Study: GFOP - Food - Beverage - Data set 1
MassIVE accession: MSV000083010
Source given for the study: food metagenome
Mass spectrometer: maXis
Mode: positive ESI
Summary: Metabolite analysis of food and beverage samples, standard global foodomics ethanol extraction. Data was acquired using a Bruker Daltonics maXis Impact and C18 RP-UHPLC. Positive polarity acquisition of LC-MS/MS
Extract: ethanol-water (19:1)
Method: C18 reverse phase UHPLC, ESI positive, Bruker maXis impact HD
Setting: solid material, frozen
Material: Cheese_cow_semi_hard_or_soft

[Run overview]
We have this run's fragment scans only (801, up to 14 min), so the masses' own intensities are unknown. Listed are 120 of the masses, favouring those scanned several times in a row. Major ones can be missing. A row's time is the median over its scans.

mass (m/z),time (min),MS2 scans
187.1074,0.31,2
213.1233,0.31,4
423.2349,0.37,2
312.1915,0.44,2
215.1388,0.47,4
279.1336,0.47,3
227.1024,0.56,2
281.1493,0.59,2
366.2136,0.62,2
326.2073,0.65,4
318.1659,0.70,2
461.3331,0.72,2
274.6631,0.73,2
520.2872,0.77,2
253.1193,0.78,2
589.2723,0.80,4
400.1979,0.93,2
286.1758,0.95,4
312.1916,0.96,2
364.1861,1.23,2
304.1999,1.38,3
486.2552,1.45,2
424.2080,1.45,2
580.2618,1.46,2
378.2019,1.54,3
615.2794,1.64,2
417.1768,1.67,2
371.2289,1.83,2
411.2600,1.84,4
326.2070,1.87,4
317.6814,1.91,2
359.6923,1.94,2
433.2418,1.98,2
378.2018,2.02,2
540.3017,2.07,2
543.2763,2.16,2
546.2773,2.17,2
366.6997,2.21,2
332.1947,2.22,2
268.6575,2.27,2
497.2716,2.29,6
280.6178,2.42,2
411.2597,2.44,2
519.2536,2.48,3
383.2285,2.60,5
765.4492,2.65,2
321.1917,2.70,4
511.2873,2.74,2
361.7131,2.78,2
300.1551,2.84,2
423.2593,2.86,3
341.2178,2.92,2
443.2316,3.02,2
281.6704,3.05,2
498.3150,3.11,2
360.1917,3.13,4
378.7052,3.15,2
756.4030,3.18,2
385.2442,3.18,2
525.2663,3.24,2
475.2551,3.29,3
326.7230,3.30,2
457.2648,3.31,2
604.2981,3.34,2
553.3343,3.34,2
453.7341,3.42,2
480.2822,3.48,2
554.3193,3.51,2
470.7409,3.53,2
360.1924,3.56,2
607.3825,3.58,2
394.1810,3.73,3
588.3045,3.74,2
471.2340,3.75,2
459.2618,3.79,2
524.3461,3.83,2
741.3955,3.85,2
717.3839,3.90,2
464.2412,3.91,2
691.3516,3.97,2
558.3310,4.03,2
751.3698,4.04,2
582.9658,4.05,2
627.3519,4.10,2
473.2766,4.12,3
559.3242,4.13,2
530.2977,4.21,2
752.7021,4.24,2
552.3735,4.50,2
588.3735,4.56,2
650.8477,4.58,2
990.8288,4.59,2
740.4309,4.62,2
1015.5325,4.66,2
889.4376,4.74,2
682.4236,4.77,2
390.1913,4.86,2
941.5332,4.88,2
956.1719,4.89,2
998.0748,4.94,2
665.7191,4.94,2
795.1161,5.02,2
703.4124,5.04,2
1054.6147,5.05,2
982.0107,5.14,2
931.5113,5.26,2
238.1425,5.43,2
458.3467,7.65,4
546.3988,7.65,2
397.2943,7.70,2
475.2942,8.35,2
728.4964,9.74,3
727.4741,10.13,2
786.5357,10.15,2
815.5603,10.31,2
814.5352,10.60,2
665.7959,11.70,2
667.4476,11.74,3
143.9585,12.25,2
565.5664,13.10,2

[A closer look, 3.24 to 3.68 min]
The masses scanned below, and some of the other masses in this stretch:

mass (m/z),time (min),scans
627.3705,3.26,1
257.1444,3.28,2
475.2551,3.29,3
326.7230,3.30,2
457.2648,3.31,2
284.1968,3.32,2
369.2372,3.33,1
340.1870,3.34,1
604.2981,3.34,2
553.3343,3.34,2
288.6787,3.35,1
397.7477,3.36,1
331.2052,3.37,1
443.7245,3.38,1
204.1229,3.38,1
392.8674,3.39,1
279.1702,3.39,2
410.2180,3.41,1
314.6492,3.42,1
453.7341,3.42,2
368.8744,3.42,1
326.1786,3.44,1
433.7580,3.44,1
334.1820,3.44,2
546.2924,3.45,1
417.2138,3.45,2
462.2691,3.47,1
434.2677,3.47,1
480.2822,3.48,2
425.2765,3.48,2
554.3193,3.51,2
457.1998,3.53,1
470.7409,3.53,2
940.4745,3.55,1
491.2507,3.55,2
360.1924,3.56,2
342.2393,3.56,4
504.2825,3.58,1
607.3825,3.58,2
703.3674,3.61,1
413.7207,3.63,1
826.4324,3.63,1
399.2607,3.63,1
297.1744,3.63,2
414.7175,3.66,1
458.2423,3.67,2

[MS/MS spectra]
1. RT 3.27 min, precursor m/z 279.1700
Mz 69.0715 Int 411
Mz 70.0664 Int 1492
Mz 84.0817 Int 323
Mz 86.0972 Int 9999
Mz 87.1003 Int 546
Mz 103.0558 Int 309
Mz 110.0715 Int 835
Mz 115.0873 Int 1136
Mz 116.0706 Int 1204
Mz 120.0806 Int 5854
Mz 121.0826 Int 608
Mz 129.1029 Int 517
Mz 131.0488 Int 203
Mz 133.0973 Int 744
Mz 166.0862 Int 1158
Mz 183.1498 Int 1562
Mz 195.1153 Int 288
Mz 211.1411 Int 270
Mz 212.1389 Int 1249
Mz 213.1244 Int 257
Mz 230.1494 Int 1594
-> Tentatively 2-[[(2S)-2-amino-3-phenylpropanoyl]amino]hexanoic acid, CCCCC(NC(=O)C(N)Cc1ccccc1)C(=O)O or a related isomer (C15H22N2O3, [M+H]+). This scan alone may not settle the call. (p = 0.52).
Assigned peaks:
m/z 183.1498 C10H19N2O+
m/z 166.0862 C9H12NO2+
m/z 133.0973 C5H13N2O2+
m/z 129.1029 C6H13N2O+
m/z 116.0706 C5H10NO2+
m/z 115.0873 C5H11N2O+
m/z 86.0972 C5H12N+

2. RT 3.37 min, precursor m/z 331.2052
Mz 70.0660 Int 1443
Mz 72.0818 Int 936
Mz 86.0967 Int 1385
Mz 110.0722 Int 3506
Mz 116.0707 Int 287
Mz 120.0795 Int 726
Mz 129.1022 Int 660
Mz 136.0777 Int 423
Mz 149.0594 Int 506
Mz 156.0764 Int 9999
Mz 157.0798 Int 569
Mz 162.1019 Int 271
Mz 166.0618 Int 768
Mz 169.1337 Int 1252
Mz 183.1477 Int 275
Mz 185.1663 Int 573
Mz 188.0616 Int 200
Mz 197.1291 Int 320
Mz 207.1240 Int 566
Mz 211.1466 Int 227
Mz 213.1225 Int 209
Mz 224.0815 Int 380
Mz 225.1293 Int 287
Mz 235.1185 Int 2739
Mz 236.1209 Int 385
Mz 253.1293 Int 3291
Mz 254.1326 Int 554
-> Best ion formula, uncertain: C16H31N2O3S+. This spectrum alone may not be enough to confirm it. Some main peaks are unassigned, so the spectrum may be mixed.

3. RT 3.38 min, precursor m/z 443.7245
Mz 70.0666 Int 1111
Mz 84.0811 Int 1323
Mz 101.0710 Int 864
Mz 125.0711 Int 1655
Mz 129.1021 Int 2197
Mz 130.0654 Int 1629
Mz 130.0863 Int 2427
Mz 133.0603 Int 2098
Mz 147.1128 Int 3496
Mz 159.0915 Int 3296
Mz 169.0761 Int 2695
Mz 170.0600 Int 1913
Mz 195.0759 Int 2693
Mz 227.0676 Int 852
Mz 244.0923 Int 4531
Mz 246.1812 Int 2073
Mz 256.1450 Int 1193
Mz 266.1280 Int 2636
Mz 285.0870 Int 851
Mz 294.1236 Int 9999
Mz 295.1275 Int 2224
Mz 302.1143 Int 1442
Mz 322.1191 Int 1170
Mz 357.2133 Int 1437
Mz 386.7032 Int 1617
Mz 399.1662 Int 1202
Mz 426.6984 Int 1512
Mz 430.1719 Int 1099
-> Mass differences fit NH3 to 426.6984. Fragments with one fitting formula: 159.0915 C10H11N2+, 147.1128 C6H15N2O2+, 130.0863 C6H12NO2+, 130.0654 C9H8N+, 129.1021 C6H13N2O+, 125.0711 C6H9N2O+, 101.0710 C4H9N2O+, 84.0811 C5H10N+. No formula scored well. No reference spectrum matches.

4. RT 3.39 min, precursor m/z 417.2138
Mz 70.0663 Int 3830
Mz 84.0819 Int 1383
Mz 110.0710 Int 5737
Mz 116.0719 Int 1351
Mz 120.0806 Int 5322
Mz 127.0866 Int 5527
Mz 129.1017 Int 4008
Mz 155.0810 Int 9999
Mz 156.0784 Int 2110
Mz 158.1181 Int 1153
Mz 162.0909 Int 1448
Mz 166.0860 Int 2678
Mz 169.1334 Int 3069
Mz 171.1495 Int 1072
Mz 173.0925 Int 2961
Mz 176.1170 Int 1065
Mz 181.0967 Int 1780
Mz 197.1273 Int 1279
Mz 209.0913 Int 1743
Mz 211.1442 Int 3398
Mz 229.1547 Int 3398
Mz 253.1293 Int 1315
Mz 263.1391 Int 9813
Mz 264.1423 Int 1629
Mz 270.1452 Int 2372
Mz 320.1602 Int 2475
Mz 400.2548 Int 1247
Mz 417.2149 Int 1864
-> Best ion formula, uncertain: C21H29N4O5+. This scan alone may not settle the call. (p = 0.59).
Chance of each structure for C21H28N4O5 [M+H]+:
0.12 NCC(=O)N1CCCC1C(=O)NC(Cc1ccccc1)C(=O)N1CCCC1C(=O)O (in silico)
0.88 none of these
Assigned peaks:
m/z 417.2149 C21H29N4O5+ precursor
m/z 320.1602 C16H22N3O4+
m/z 270.1452 C12H20N3O4+
m/z 263.1391 C14H19N2O3+
m/z 253.1293 C11H17N4O3+
m/z 229.1547 C11H21N2O3+
m/z 211.1442 C11H19N2O2+
m/z 209.0913 C10H13N2O3+
m/z 197.1273 C10H17N2O2+
m/z 181.0967 C9H13N2O2+
m/z 176.1170 C10H14N3+
m/z 173.0925 C7H13N2O3+
m/z 171.1495 C9H19N2O+
m/z 169.1334 C9H17N2O+
m/z 166.0860 C9H12NO2+
m/z 162.0909 C10H12NO+
m/z 158.1181 C8H16NO2+
m/z 155.0810 C7H11N2O2+
m/z 129.1017 C6H13N2O+
m/z 127.0866 C6H11N2O+
m/z 110.0710 C5H8N3+

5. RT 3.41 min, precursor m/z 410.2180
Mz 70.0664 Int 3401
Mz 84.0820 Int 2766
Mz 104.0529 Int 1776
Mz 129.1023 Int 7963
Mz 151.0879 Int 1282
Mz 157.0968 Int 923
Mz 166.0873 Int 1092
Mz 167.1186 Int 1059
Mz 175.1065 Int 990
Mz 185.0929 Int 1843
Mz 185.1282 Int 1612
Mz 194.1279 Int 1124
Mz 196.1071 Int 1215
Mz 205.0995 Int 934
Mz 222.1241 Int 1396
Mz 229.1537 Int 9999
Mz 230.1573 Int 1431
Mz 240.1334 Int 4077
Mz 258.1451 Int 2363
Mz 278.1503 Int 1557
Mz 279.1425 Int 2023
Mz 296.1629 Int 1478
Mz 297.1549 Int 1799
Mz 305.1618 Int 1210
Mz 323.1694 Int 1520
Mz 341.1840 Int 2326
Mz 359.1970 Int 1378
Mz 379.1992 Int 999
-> Fragments with one fitting formula: 157.0968 C7H13N2O2+, 129.1023 C6H13N2O+. No formula scored well. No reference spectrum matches.

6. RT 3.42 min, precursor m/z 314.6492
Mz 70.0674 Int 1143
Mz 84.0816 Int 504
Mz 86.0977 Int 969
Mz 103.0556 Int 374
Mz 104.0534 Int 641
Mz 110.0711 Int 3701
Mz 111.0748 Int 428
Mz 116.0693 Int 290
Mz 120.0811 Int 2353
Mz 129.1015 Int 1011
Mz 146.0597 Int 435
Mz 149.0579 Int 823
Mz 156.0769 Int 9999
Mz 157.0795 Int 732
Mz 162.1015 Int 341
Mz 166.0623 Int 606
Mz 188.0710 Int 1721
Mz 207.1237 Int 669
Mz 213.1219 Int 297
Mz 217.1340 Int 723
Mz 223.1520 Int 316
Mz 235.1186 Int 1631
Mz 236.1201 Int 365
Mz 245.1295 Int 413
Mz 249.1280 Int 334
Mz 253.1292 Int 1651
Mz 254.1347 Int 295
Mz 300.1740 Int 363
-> Fragments with one fitting formula: 110.0711 C5H8N3+. No formula scored well. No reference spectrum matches.

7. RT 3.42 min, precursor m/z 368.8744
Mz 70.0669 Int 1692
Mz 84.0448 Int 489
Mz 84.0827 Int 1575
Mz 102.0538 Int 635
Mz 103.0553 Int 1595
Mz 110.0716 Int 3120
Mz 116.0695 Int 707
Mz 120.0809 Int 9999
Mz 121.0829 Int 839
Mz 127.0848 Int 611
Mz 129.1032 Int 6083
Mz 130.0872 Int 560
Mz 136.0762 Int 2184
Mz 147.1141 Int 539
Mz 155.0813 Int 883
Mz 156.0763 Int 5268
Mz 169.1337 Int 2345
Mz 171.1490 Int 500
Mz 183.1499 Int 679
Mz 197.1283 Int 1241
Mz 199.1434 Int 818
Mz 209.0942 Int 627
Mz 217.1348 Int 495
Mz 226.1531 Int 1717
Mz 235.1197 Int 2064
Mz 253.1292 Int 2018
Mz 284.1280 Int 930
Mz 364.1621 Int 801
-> Fragments with one fitting formula: 156.0763 C6H10N3O2+, 155.0813 C7H11N2O2+. No formula scored well. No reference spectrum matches.

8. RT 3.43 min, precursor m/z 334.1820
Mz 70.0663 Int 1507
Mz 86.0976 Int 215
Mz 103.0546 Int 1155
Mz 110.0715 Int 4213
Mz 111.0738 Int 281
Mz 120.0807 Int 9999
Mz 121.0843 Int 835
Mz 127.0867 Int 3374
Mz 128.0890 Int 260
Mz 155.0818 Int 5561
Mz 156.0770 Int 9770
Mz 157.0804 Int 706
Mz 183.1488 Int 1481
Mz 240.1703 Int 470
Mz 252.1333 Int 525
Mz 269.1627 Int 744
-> Fragments with one fitting formula: 127.0867 C6H11N2O+, 110.0715 C5H8N3+, 103.0546 C8H7+. No formula scored well. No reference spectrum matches.

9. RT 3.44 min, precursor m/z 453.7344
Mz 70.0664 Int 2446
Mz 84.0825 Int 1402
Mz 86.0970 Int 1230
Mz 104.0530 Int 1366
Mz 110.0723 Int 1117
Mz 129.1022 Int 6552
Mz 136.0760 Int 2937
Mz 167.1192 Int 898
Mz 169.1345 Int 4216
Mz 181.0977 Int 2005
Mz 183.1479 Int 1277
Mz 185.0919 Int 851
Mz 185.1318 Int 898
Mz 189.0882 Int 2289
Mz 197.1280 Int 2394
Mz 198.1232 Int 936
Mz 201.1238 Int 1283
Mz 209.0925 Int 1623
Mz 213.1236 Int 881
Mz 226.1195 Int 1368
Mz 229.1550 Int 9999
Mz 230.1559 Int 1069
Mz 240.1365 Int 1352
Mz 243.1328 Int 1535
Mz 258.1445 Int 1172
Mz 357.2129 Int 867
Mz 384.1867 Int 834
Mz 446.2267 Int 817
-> Fragments with one fitting formula: 136.0760 C8H10NO+, 129.1022 C6H13N2O+. No formula scored well. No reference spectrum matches.

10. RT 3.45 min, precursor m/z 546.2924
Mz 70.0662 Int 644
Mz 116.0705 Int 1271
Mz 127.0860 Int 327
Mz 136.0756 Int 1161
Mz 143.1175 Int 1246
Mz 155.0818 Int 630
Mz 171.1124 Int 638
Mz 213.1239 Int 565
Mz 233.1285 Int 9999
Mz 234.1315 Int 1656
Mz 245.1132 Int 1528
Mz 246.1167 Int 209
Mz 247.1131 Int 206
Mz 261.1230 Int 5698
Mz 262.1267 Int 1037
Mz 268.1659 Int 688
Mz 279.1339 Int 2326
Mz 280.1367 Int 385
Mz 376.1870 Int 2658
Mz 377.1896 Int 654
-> Tentatively CC(N)C(=O)NC(C(=O)N1CCCC1C(=O)NC(Cc1ccc(O)cc1)C(=O)N1CCCC1C(=O)O)C(C)C or a related isomer (C27H39N5O7, [M+H]+). (p = 0.63). Likely class: Polypeptides.
Assigned peaks:
m/z 376.1870 C19H26N3O5+
m/z 279.1339 C14H19N2O4+
m/z 268.1659 C13H22N3O3+
m/z 261.1230 C14H17N2O3+
m/z 245.1132 C10H17N2O5+
m/z 233.1285 C13H17N2O2+
m/z 213.1239 C10H17N2O3+
m/z 171.1124 C8H15N2O2+
m/z 155.0818 C7H11N2O2+
m/z 143.1175 C7H15N2O+
m/z 136.0756 C8H10NO+
m/z 116.0705 C5H10NO2+

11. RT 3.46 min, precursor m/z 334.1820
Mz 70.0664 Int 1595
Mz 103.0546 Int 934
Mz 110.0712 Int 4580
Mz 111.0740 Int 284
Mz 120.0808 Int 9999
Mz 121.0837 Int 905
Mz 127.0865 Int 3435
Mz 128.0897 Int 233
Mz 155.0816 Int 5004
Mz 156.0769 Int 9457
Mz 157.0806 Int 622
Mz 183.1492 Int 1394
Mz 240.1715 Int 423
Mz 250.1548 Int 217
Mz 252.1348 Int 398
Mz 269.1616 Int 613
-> Fragments with one fitting formula: 127.0865 C6H11N2O+, 110.0712 C5H8N3+, 103.0546 C8H7+. No formula scored well. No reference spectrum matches.

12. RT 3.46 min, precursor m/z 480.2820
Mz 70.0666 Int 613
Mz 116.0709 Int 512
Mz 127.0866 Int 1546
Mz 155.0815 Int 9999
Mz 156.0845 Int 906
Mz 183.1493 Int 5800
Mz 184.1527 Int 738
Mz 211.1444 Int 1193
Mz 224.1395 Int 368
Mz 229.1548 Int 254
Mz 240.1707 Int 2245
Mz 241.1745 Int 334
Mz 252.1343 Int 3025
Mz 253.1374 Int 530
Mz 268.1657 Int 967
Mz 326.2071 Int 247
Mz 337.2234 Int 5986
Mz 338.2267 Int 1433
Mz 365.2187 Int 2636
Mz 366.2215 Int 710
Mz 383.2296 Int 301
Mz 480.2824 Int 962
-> Tentatively CCC(C)C(NC(=O)C1CCCN1C(=O)CNC(=O)C1CCCN1)C(=O)N1CCCC1C(=O)O or a related isomer (C23H37N5O6, [M+H]+). (p = 0.57). Likely class: Polypeptides.
Assigned peaks:
m/z 480.2824 C23H38N5O6+ precursor
m/z 365.2187 C18H29N4O4+
m/z 337.2234 C17H29N4O3+
m/z 268.1657 C13H22N3O3+
m/z 252.1343 C12H18N3O3+
m/z 240.1707 C12H22N3O2+
m/z 211.1444 C11H19N2O2+
m/z 183.1493 C10H19N2O+
m/z 155.0815 C7H11N2O2+
m/z 127.0866 C6H11N2O+
m/z 116.0709 C5H10NO2+

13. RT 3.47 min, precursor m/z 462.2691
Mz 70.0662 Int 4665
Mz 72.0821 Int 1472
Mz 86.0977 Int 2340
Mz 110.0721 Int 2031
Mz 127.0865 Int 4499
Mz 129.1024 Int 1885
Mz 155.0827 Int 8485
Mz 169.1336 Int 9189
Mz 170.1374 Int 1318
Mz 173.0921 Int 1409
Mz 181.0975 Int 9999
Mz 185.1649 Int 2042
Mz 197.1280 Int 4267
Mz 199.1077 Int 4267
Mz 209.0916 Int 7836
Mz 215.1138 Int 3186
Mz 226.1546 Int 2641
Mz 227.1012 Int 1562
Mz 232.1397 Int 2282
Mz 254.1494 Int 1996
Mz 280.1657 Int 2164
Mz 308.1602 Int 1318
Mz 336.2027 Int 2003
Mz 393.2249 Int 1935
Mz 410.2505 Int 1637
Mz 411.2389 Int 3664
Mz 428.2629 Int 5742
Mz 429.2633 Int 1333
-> Best ion formula, uncertain: C23H36N5O5+. This ion alone may not settle the call. (p = 0.59).
Assigned peaks:
m/z 410.2505 C20H34N4O5+•
m/z 393.2249 C20H31N3O5+•
m/z 336.2027 C16H26N5O3+
m/z 308.1602 C15H22N3O4+
m/z 280.1657 C14H22N3O3+
m/z 254.1494 C12H20N3O3+
m/z 232.1397 C8H18N5O3+
m/z 227.1012 C8H13N5O3+•
m/z 226.1546 C11H20N3O2+
m/z 215.1138 C8H15N4O3+
m/z 209.0916 C10H13N2O3+
m/z 199.1077 C9H15N2O3+
m/z 197.1280 C10H17N2O2+
m/z 185.1649 C10H21N2O+
m/z 181.0975 C9H13N2O2+
m/z 173.0921 C7H13N2O3+
m/z 169.1336 C9H17N2O+
m/z 129.1024 C6H13N2O+
m/z 127.0865 C6H11N2O+

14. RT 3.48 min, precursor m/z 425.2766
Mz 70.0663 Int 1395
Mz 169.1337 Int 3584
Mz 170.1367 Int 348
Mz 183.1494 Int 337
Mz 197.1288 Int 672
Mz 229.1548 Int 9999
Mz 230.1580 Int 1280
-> Likely formula C21H36N4O5 ([M+H]+, ion C21H37N4O5+). (p = 1.00).
Chance of each structure for C21H36N4O5 [M+H]+:
0.09 CCC(C)C(NC(=O)C1CCCN1C(=O)C(NC(=O)C1CCCN1)C(C)C)C(=O)O (in silico)
0.04 CC(C)CC(NC(=O)C1CCCN1C(=O)C(NC(=O)C1CCCN1)C(C)C)C(=O)O (in silico)
0.87 none of these
Assigned peaks:
m/z 229.1548 C11H21N2O3+
m/z 197.1288 C10H17N2O2+
m/z 169.1337 C9H17N2O+

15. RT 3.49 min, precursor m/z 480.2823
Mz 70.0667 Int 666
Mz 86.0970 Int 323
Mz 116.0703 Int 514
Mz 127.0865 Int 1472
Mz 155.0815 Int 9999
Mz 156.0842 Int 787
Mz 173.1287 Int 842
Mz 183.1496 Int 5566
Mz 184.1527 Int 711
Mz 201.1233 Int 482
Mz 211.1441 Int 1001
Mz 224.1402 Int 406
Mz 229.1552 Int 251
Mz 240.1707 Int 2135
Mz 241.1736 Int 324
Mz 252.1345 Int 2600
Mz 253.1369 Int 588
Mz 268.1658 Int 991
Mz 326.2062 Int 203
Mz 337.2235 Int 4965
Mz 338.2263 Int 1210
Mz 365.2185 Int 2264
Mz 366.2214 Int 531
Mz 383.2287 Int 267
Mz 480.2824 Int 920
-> Tentatively CCC(C)C(NC(=O)C1CCCN1C(=O)CNC(=O)C1CCCN1)C(=O)N1CCCC1C(=O)O or a related isomer (C23H37N5O6, [M+H]+). (p = 0.56). Likely class: Polypeptides.
Assigned peaks:
m/z 480.2824 C23H38N5O6+ precursor
m/z 365.2185 C18H29N4O4+
m/z 337.2235 C17H29N4O3+
m/z 268.1658 C13H22N3O3+
m/z 252.1345 C12H18N3O3+
m/z 240.1707 C12H22N3O2+
m/z 211.1441 C11H19N2O2+
m/z 201.1233 C9H17N2O3+
m/z 183.1496 C10H19N2O+
m/z 173.1287 C8H17N2O2+
m/z 155.0815 C7H11N2O2+
m/z 127.0865 C6H11N2O+
m/z 116.0703 C5H10NO2+

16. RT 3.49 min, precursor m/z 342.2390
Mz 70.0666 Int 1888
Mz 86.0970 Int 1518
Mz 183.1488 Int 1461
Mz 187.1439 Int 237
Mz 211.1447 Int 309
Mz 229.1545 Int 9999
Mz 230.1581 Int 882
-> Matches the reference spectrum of diprotin A. Formula C17H31N3O4, ion [M+H]+, structure CCC(C)C(N)C(=O)N1CCCC1C(=O)NC(C(=O)O)C(C)CC. Regioisomers cannot be ruled out by MS2.
Assigned peaks:
m/z 229.1545 C11H21N2O3+
m/z 211.1447 C11H19N2O2+
m/z 183.1488 C10H19N2O+
m/z 86.0970 C5H12N+

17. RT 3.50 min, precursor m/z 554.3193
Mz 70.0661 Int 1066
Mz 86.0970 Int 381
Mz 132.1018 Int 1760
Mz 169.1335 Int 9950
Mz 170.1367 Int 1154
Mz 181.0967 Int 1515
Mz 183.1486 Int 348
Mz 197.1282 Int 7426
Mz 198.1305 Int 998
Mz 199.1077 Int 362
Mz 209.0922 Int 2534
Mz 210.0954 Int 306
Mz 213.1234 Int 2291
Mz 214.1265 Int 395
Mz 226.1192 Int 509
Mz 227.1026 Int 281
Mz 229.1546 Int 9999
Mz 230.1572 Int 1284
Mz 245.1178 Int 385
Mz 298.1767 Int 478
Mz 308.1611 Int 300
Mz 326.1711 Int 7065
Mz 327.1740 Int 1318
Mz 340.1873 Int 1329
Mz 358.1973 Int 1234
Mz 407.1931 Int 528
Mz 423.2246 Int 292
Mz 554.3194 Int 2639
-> Fragments with one fitting formula: 169.1335 C9H17N2O+, 132.1018 C6H14NO2+. No formula scored well. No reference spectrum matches.

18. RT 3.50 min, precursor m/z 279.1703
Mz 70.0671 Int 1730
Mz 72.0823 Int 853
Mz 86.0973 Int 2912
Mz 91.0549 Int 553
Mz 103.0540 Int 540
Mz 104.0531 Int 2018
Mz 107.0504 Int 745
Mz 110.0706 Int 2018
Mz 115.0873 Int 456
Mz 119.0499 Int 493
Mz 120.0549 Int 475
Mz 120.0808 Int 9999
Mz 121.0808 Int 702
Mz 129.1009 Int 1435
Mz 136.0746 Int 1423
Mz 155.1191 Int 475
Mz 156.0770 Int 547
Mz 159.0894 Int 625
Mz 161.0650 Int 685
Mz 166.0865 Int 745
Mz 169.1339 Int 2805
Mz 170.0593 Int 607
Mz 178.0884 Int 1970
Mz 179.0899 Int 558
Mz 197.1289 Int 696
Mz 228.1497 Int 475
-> Tentatively Phenylalanylisoleucine, CCC(C)C(NC(=O)C(N)Cc1ccccc1)C(=O)O or a related isomer (C15H22N2O3, [M+H]+). (p = 0.61). Likely class: Carboxylic acids and derivatives.
Assigned peaks:
m/z 197.1289 C10H17N2O2+
m/z 169.1339 C9H17N2O+
m/z 166.0865 C9H12NO2+
m/z 136.0746 C8H10NO+
m/z 119.0499 C8H7O+
m/z 115.0873 C5H11N2O+
m/z 103.0540 C8H7+
m/z 91.0549 C7H7+
m/z 86.0973 C5H12N+

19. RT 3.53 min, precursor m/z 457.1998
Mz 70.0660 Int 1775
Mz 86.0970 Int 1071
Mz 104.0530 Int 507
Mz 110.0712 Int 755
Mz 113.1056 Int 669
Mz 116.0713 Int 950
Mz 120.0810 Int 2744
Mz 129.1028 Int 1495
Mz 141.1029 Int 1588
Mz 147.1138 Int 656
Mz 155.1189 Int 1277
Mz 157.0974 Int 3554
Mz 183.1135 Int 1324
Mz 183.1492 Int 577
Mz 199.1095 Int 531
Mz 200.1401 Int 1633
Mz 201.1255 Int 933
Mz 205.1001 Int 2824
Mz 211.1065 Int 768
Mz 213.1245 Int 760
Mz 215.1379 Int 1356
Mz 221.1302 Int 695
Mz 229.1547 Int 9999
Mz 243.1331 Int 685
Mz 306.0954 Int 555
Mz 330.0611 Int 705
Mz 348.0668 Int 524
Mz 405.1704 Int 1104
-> Fragments with one fitting formula: 157.0974 C7H13N2O2+, 110.0712 C5H8N3+. No formula scored well. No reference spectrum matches.

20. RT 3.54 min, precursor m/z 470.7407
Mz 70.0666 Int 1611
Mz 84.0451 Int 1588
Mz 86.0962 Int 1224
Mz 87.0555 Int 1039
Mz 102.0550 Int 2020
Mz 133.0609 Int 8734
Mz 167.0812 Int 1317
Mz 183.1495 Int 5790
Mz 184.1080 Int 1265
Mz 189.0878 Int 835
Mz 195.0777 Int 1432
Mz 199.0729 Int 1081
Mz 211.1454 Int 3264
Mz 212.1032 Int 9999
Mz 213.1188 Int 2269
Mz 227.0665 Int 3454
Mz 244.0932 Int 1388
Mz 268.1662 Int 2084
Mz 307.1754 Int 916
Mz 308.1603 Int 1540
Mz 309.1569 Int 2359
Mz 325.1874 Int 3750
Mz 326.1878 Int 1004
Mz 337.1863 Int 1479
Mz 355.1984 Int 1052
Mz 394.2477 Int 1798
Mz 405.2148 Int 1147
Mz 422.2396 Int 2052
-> Fragments with one fitting formula: 167.0812 C8H11N2O2+, 102.0550 C4H8NO2+, 87.0555 C3H7N2O+, 86.0962 C5H12N+. No formula scored well. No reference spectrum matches.

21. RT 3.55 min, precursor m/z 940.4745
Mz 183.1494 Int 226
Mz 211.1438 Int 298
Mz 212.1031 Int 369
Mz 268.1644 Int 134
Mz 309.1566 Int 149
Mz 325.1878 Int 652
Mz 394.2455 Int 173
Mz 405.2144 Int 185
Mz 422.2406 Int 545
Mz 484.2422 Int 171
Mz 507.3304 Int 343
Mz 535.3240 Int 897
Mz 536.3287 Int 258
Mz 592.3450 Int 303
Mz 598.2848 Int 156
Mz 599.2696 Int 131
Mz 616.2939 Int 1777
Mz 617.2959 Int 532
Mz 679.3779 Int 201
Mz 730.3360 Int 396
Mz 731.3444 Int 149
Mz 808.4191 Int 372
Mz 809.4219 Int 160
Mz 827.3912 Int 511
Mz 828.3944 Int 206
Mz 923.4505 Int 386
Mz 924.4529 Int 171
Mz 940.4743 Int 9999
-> Best ion formula, uncertain: C45H66N9O13+. This ion alone may not settle the call. (p = 0.65).
Assigned peaks:
m/z 940.4743 C45H66N9O13+ precursor
m/z 923.4505 C45H63N8O13+
m/z 827.3912 C39H55N8O12+
m/z 808.4191 C36H58N9O12+
m/z 730.3360 C29H48N9O13+
m/z 405.2144 C21H25N8O+
m/z 309.1566 C15H17N8+
m/z 268.1644 C13H22N3O3+
m/z 212.1031 C9H14N3O3+
m/z 211.1438 C11H19N2O2+
m/z 183.1494 C10H19N2O+

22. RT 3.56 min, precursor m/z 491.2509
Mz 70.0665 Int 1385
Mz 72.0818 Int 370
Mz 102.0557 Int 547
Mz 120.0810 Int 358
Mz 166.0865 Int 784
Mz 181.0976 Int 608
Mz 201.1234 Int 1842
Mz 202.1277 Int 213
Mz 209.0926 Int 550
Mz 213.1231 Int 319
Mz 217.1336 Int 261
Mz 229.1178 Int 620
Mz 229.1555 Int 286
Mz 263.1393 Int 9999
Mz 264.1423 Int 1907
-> Composition C24H35N4O7+; not identified further. (p = 1.00).
Assigned peaks:
m/z 263.1393 C14H19N2O3+
m/z 229.1178 C10H17N2O4+
m/z 209.0926 C10H13N2O3+
m/z 201.1234 C9H17N2O3+
m/z 181.0976 C9H13N2O2+
m/z 166.0865 C9H12NO2+
m/z 102.0557 C4H8NO2+

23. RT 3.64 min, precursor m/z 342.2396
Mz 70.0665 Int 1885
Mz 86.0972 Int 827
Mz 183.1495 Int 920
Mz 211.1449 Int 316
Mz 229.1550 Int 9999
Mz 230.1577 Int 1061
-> [M+H]+ of diprotin A (C17H31N3O4); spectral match. O=C(O)C(NC(=O)C1CCCN1C(=O)C(N)C(C)CC)C(C)CC Isomers are not excluded.
Assigned peaks:
m/z 229.1550 C11H21N2O3+
m/z 183.1495 C10H19N2O+
m/z 86.0972 C5H12N+

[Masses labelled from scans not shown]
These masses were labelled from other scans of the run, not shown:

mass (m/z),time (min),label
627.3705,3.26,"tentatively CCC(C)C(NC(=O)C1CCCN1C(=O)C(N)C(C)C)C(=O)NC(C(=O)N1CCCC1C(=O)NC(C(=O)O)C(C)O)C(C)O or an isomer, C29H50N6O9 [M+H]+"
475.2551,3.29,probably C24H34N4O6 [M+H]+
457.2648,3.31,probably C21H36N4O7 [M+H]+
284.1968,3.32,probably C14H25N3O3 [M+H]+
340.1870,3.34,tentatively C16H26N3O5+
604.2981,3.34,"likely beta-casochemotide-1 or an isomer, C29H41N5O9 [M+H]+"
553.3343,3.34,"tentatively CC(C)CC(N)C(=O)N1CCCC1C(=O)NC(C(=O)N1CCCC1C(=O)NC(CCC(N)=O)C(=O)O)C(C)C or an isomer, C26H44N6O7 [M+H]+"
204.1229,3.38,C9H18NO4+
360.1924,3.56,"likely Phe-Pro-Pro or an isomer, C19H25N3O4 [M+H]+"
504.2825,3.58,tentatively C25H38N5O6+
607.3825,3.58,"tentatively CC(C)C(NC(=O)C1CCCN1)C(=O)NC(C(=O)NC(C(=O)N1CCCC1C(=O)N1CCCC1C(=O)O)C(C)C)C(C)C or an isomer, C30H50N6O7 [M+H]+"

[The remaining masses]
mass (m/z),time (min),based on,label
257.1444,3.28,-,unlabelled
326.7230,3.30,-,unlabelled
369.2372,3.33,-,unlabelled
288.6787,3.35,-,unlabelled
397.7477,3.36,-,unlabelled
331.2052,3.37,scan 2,tentatively C16H31N2O3S+ (the spectrum may be mixed)
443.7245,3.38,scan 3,unlabelled
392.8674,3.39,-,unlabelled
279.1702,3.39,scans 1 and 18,"tentatively 2-[[(2S)-2-amino-3-phenylpropanoyl]amino]hexanoic acid or an isomer, C15H22N2O3 [M+H]+"
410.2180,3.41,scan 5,unlabelled
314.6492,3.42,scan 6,unlabelled
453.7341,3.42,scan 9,unlabelled
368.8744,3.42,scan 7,unlabelled
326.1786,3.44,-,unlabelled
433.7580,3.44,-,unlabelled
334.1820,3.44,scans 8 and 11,unlabelled
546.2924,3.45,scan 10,"tentatively CC(N)C(=O)NC(C(=O)N1CCCC1C(=O)NC(Cc1ccc(O)cc1)C(=O)N1CCCC1C(=O)O)C(C)C or an isomer, C27H39N5O7 [M+H]+"
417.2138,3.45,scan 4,tentatively C21H29N4O5+
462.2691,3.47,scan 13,tentatively C23H36N5O5+
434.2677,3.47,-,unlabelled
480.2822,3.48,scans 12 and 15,"tentatively CCC(C)C(NC(=O)C1CCCN1C(=O)CNC(=O)C1CCCN1)C(=O)N1CCCC1C(=O)O or an isomer, C23H37N5O6 [M+H]+"
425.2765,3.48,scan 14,probably C21H36N4O5 [M+H]+
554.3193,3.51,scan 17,unlabelled
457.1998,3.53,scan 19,unlabelled
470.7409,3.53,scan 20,unlabelled
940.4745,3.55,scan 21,tentatively C45H66N9O13+
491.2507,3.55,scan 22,C24H35N4O7+
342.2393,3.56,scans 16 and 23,"putatively diprotin A or an isomer, C17H31N3O4 [M+H]+"
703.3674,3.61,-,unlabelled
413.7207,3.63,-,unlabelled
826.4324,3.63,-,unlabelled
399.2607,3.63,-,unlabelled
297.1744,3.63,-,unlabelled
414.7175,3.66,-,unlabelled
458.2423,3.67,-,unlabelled